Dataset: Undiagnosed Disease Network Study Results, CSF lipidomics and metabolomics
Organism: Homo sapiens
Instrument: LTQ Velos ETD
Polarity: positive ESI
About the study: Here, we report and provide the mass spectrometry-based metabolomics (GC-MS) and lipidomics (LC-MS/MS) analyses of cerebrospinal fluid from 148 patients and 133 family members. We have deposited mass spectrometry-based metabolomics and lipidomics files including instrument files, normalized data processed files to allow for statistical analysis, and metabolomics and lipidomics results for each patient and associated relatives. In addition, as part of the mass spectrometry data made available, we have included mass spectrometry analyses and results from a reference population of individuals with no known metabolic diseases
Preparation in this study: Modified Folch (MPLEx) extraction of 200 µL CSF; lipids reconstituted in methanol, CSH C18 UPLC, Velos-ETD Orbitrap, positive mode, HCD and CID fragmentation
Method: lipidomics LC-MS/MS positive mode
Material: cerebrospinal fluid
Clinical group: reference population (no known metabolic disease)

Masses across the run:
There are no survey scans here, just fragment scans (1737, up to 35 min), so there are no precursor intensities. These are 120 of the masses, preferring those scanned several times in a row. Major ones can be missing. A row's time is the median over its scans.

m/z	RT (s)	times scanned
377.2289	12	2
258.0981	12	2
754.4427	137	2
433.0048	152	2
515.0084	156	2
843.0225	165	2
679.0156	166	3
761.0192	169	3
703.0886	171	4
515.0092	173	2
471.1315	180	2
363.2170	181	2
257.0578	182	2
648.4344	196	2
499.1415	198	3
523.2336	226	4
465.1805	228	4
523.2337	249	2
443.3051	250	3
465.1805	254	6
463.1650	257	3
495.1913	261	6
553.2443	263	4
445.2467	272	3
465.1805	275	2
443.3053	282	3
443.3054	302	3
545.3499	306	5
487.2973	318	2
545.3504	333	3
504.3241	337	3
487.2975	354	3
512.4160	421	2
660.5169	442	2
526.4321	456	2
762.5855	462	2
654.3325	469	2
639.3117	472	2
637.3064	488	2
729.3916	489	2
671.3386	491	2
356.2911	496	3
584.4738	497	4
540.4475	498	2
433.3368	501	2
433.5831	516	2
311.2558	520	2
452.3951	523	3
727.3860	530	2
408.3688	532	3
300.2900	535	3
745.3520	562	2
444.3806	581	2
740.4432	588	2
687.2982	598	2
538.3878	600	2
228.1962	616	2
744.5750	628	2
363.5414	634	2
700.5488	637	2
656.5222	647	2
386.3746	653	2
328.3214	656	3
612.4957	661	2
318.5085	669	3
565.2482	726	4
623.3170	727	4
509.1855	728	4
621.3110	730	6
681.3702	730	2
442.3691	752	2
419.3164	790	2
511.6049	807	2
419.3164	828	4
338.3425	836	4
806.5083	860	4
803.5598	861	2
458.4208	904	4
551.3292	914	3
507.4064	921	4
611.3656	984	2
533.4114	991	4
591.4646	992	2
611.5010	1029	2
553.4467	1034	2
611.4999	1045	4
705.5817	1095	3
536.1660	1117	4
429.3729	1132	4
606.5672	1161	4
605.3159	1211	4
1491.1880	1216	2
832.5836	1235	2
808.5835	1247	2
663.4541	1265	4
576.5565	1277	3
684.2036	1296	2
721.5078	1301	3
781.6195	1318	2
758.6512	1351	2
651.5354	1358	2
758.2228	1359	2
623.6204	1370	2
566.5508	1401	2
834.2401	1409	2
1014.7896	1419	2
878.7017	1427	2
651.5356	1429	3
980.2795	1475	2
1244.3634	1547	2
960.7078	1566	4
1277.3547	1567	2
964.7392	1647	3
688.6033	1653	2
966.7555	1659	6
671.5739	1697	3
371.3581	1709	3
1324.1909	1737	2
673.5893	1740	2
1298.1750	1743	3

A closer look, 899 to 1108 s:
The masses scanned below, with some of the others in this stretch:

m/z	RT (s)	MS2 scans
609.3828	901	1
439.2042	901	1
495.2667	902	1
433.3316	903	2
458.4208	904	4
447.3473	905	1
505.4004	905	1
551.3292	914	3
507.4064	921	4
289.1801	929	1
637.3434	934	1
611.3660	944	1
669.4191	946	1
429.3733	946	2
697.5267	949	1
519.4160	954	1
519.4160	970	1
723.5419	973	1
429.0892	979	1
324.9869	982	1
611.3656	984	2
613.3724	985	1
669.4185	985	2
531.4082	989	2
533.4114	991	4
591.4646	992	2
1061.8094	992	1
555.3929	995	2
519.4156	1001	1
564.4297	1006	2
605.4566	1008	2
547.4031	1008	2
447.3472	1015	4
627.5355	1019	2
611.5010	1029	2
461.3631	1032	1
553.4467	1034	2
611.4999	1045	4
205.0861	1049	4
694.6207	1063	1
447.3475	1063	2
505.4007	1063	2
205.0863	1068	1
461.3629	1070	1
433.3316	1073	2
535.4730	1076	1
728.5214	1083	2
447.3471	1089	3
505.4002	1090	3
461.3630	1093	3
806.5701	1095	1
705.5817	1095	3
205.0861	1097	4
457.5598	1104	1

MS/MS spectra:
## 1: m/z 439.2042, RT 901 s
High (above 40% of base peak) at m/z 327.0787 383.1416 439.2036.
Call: C26H32O4P+; most likely C26H31O4P as [M+H]+. No structure assigned.
Assigned peaks: 439.2036 C26H32O4P+ precursor; 383.1416 C22H24O4P+ (C4H8 lost); 327.0787 C18H16O4P+ (C8H16 lost)

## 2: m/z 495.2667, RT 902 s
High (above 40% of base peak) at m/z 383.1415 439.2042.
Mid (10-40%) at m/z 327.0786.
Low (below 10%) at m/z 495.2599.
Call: Tentatively tris(4-tert-butylphenyl) phosphate, CC(C)(C)c1ccc(OP(=O)(Oc2ccc(C(C)(C)C)cc2)Oc2ccc(C(C)(C)C)cc2)cc1 (C30H39O4P, [M+H]+). Likely class: Organic phosphoric acids and derivatives.
Chance of each structure for C30H39O4P [M+H]+: 0.53 tris(4-tert-butylphenyl) phosphate, CC(C)(C)c1ccc(OP(=O)(Oc2ccc(C(C)(C)C)cc2)Oc2ccc(C(C)(C)C)cc2)cc1; 0.09 Tris(tert-butylphenyl) phosphate, CC(C)(C)c1ccccc1OP(=O)(Oc1ccccc1C(C)(C)C)Oc1ccccc1C(C)(C)C; 0.06 tris[4-(2-methylpropyl)phenyl] phosphate, CC(C)Cc1ccc(OP(=O)(Oc2ccc(CC(C)C)cc2)Oc2ccc(CC(C)C)cc2)cc1; 0.32 not listed
Assigned peaks: 439.2042 C26H32O4P+ (C4H8 lost); 383.1415 C22H24O4P+ (C8H16 lost); 327.0786 C18H16O4P+ (C12H24 lost)

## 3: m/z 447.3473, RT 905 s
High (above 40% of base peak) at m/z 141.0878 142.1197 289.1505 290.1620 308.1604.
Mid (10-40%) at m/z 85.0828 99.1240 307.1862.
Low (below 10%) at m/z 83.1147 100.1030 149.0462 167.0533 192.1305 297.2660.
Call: Best ion formula, uncertain: C28H47O4+. This scan alone may not settle the call. Some main peaks are unassigned, so the spectrum may be mixed.

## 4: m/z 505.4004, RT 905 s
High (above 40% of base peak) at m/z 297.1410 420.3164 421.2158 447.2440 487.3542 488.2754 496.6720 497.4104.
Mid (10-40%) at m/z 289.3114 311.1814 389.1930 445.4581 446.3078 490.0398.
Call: Best ion formula, uncertain: C30H53N2O4+. This scan alone may not settle the call. Some main peaks are unassigned, so the spectrum may be mixed.

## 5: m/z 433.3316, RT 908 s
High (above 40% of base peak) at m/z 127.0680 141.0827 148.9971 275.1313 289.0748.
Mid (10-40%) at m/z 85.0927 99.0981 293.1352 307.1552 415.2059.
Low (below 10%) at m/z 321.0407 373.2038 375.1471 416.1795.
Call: Best ion formula, uncertain: C27H45O4+. This scan alone may not settle the call. Some main peaks are unassigned, so the spectrum may be mixed.

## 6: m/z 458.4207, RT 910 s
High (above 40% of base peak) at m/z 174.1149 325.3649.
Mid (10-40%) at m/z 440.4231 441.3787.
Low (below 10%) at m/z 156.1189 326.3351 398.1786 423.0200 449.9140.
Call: The ion is C27H56NO4+. This scan alone may not settle the call.

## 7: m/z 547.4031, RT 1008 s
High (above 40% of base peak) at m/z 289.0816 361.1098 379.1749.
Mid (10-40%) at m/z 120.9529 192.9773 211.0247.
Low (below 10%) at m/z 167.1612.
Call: Best ion formula, uncertain: C30H59O6S+. This scan alone may not settle the call. Some main peaks are unassigned, so the spectrum may be mixed.

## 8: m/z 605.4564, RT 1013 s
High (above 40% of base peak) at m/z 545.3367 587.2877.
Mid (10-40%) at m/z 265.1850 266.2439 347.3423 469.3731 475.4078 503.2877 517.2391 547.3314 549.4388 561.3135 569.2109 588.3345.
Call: Best ion formula, uncertain: C40H61O4+. This scan alone may not settle the call.

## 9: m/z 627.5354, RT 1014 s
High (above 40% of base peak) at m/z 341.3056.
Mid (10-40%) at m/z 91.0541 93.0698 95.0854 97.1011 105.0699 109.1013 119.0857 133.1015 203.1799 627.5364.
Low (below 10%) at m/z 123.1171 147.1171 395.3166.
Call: Best ion formula, uncertain: C41H71O4+.
Assigned peaks: 627.5364 C41H71O4+ precursor; 395.3166 C24H43O4+; 341.3056 C21H41O3+; 203.1799 C15H23+; 147.1171 C11H15+; 133.1015 C10H13+; 123.1171 C9H15+; 119.0857 C9H11+; 109.1013 C8H13+; 105.0699 C8H9+; 97.1011 C7H13+; 95.0854 C7H11+; 93.0698 C7H9+; 91.0541 C7H7+

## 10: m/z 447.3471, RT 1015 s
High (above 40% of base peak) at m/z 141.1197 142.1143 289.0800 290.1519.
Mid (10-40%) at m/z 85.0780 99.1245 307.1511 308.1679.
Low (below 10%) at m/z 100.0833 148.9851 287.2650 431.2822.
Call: Best ion formula, uncertain: C28H47O4+. Some main peaks are unassigned, so the spectrum may be mixed.

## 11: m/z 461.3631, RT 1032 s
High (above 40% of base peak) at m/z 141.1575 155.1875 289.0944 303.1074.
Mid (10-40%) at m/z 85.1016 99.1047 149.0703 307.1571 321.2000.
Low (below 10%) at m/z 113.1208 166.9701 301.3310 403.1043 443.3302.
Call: Best ion formula, uncertain: C29H49O4+. This scan alone may not settle the call. Some main peaks are unassigned, so the spectrum may be mixed.

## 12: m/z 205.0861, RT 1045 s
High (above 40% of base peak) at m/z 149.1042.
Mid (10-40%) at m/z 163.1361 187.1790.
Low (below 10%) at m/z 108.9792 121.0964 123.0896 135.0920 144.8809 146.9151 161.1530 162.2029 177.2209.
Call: Best ion formula, uncertain: C12H13O3+. This scan alone may not settle the call. Some main peaks are unassigned, so the spectrum may be mixed.

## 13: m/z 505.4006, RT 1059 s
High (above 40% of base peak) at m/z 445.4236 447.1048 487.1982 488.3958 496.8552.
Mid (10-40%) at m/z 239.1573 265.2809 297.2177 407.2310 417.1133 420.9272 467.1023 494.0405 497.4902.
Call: Best ion formula, uncertain: C30H53N2O4+. This scan alone may not settle the call. Some main peaks are unassigned, so the spectrum may be mixed.

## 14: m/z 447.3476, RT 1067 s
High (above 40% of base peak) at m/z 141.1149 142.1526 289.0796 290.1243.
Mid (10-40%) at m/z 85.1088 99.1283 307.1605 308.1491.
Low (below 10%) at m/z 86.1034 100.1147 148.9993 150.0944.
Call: Best ion formula, uncertain: C28H47O4+. This scan alone may not settle the call. Some main peaks are unassigned, so the spectrum may be mixed.

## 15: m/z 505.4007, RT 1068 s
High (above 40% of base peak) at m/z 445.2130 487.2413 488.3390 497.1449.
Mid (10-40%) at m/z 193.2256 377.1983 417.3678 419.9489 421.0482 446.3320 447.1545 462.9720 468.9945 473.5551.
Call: Best ion formula, uncertain: C30H53N2O4+. This scan alone may not settle the call. Some main peaks are unassigned, so the spectrum may be mixed.

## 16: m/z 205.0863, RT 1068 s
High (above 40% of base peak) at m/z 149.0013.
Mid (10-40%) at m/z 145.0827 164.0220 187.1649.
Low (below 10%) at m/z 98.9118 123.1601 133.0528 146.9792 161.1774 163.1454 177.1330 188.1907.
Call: Best ion formula, uncertain: C12H13O3+. This scan alone may not settle the call. Some main peaks are unassigned, so the spectrum may be mixed.

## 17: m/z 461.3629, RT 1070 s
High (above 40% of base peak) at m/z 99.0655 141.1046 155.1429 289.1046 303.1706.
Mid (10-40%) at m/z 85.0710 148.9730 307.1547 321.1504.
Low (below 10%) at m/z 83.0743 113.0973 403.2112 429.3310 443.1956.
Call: Best ion formula, uncertain: C29H49O4+. This scan alone may not settle the call. Some main peaks are unassigned, so the spectrum may be mixed.

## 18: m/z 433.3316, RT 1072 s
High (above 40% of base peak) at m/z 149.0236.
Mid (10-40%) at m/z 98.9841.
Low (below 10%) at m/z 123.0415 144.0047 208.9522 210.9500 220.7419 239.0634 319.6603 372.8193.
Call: Best ion formula, uncertain: C27H45O4+.
Chance of each structure for C27H44O4 [M+H]+: 0.16 2-O-decyl 1-O-nonyl benzene-1,2-dicarboxylate, CCCCCCCCCCOC(=O)c1ccccc1C(=O)OCCCCCCCCC; 0.84 not listed
Assigned peaks: 149.0236 C8H5O3+

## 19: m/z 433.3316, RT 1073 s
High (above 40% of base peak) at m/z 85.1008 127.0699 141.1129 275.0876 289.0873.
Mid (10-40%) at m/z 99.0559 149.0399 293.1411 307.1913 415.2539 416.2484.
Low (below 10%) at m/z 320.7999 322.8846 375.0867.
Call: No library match. Formula: undetermined. Small ions: 99.0559 C4H7N2O+, 85.1008 C6H13+.

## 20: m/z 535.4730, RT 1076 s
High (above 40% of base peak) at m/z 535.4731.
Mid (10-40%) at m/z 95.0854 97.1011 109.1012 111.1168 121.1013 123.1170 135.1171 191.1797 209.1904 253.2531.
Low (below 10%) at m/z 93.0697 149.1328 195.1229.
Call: Best ion formula, uncertain: C34H63O4+.
Assigned peaks: 535.4731 C34H63O4+ precursor; 253.2531 C17H33O+; 209.1904 C14H25O+; 191.1797 C14H23+; 149.1328 C11H17+; 135.1171 C10H15+; 123.1170 C9H15+; 121.1013 C9H13+; 111.1168 C8H15+; 109.1012 C8H13+; 97.1011 C7H13+; 95.0854 C7H11+; 93.0697 C7H9+

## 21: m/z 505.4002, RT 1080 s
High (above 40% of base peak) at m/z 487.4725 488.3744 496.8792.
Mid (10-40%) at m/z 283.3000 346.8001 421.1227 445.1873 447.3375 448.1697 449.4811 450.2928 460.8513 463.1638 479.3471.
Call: Best ion formula, uncertain: C30H53N2O4+. This scan alone may not settle the call.

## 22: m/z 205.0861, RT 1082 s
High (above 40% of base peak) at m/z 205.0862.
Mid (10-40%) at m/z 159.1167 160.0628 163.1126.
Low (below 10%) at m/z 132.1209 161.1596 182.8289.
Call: Best ion formula, uncertain: C12H13O3+. This scan alone may not settle the call.

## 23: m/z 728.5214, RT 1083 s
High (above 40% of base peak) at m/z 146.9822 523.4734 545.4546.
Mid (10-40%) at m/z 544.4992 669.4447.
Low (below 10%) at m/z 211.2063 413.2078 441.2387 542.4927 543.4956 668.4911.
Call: C38H76NNaO8P+; most likely C38H76NO8P as [M+Na]+. No structure assigned. Likely class: Glycerophospholipids.
Assigned peaks: 669.4447 C35H67NaO8P+ (C3H9N lost); 523.4734 C33H63O4+; 441.2387 C21H39NaO6P+; 146.9822 C2H5NaO4P+

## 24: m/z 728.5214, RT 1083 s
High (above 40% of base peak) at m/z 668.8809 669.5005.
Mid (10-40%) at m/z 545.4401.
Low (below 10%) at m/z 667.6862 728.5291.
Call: The ion is C38H76NNaO8P+. This scan alone may not settle the call.

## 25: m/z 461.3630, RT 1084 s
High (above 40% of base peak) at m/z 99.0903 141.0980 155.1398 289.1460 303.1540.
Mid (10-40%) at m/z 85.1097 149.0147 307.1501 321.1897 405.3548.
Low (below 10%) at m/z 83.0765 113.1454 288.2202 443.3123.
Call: The ion is C29H49O4+. This scan alone may not settle the call. Some main peaks are unassigned, so the spectrum may be mixed.

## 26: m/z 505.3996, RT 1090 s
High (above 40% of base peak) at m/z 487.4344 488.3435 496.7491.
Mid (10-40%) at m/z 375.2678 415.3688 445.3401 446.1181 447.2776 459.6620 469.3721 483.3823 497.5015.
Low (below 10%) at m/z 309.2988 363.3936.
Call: Best ion formula, uncertain: C30H53N2O4+. This scan alone may not settle the call.

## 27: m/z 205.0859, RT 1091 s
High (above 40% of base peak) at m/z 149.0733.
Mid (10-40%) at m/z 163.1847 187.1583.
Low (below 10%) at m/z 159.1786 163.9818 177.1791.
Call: Best ion formula, uncertain: C12H13O3+. This scan alone may not settle the call. Some main peaks are unassigned, so the spectrum may be mixed.

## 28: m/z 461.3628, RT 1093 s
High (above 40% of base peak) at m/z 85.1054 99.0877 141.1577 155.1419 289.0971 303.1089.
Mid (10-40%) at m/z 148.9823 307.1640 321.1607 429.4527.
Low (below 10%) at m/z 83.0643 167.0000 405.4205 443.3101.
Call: The ion is C29H49O4+. This scan alone may not settle the call. Some main peaks are unassigned, so the spectrum may be mixed.

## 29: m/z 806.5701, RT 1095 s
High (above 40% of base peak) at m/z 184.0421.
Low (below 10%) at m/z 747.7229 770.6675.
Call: Best ion formula, uncertain: C46H81NO8P+.

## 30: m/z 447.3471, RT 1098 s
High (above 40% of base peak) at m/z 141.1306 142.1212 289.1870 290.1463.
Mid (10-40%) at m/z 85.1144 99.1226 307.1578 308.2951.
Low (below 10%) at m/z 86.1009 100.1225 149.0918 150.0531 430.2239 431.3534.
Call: Best ion formula, uncertain: C28H47O4+. This scan alone may not settle the call. Some main peaks are unassigned, so the spectrum may be mixed.

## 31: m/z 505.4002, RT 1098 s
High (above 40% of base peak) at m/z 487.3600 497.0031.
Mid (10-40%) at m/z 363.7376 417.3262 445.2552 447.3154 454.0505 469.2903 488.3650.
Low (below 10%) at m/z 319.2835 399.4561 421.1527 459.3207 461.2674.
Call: Best ion formula, uncertain: C30H53N2O4+. This scan alone may not settle the call.

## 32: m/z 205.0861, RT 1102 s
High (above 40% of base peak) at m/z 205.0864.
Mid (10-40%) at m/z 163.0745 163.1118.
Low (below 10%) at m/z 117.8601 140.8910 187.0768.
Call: The ion is C12H13O3+. This scan alone may not settle the call.

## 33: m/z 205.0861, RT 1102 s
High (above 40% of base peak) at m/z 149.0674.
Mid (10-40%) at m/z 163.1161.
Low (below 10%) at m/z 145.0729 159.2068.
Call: The ion is C12H13O3+. This scan alone may not settle the call. Some main peaks are unassigned, so the spectrum may be mixed.

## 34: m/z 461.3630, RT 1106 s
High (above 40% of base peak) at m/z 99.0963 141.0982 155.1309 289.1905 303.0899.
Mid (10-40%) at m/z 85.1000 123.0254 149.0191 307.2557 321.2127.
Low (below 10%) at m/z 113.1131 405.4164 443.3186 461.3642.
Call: Best ion formula, uncertain: C29H49O4+. This scan alone may not settle the call. Some main peaks are unassigned, so the spectrum may be mixed.

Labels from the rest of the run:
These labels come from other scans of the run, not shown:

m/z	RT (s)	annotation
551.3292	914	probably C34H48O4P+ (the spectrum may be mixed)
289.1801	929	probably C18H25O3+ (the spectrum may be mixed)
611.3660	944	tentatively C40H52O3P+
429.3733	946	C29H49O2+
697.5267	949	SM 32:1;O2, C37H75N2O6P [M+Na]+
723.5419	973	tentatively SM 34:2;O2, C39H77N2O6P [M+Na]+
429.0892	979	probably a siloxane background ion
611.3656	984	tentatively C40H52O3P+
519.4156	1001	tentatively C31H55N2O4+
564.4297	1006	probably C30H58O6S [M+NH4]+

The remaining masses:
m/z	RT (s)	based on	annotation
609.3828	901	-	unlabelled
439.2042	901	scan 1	probably C26H31O4P [M+H]+
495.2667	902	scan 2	tentatively tris(4-tert-butylphenyl) phosphate, C30H39O4P [M+H]+, usually a lab contaminant
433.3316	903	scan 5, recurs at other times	tentatively C27H45O4+ (the spectrum may be mixed) (perhaps background, or a peak's tail)
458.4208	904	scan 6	probably C27H56NO4+
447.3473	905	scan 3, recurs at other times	tentatively C28H47O4+ (the spectrum may be mixed) (perhaps background, or a peak's tail)
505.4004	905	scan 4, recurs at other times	tentatively C30H53N2O4+ (the spectrum may be mixed) (perhaps background, or a peak's tail)
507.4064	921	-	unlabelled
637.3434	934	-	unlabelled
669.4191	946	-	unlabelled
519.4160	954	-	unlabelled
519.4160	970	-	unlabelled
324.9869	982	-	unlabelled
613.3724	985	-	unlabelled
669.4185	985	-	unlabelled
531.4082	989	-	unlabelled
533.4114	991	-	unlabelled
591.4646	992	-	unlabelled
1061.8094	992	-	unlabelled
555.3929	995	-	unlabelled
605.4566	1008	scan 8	tentatively C40H61O4+
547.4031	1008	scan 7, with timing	probably [M+H]+ of the molecule that gives 564.4297 (C30H58O6S)
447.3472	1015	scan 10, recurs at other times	tentatively C28H47O4+ (the spectrum may be mixed) (perhaps background, or a peak's tail)
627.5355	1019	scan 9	tentatively C41H71O4+
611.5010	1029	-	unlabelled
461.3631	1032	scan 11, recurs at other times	tentatively C29H49O4+ (the spectrum may be mixed) (perhaps background, or a peak's tail)
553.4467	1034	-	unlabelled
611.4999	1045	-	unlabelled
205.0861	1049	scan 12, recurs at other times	tentatively C12H13O3+ (the spectrum may be mixed) (perhaps background, or a peak's tail)
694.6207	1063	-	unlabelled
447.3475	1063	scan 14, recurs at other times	tentatively C28H47O4+ (the spectrum may be mixed) (perhaps background, or a peak's tail)
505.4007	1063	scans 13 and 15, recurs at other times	tentatively C30H53N2O4+ (the spectrum may be mixed) (perhaps background, or a peak's tail)
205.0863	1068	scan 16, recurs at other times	tentatively C12H13O3+ (the spectrum may be mixed) (perhaps background, or a peak's tail)
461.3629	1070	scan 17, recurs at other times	tentatively C29H49O4+ (the spectrum may be mixed) (perhaps background, or a peak's tail)
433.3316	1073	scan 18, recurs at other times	tentatively C27H45O4+ (perhaps background, or a peak's tail)
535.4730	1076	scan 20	tentatively C34H63O4+
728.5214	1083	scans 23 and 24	probably C38H76NO8P [M+Na]+
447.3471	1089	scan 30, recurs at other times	tentatively C28H47O4+ (the spectrum may be mixed) (perhaps background, or a peak's tail)
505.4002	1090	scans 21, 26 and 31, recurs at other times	tentatively C30H53N2O4+ (perhaps background, or a peak's tail)
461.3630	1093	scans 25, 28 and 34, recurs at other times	probably C29H49O4+ (the spectrum may be mixed) (perhaps background, or a peak's tail)
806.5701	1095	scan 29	tentatively C46H81NO8P+
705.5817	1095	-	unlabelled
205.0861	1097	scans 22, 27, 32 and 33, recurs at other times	tentatively C12H13O3+ (perhaps background, or a peak's tail)
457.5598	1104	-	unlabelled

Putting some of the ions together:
- At 1006 s, 2 masses probably come from one molecule, C30H58O6S: 564.4297 [M+NH4]+ and 547.4031 [M+H]+.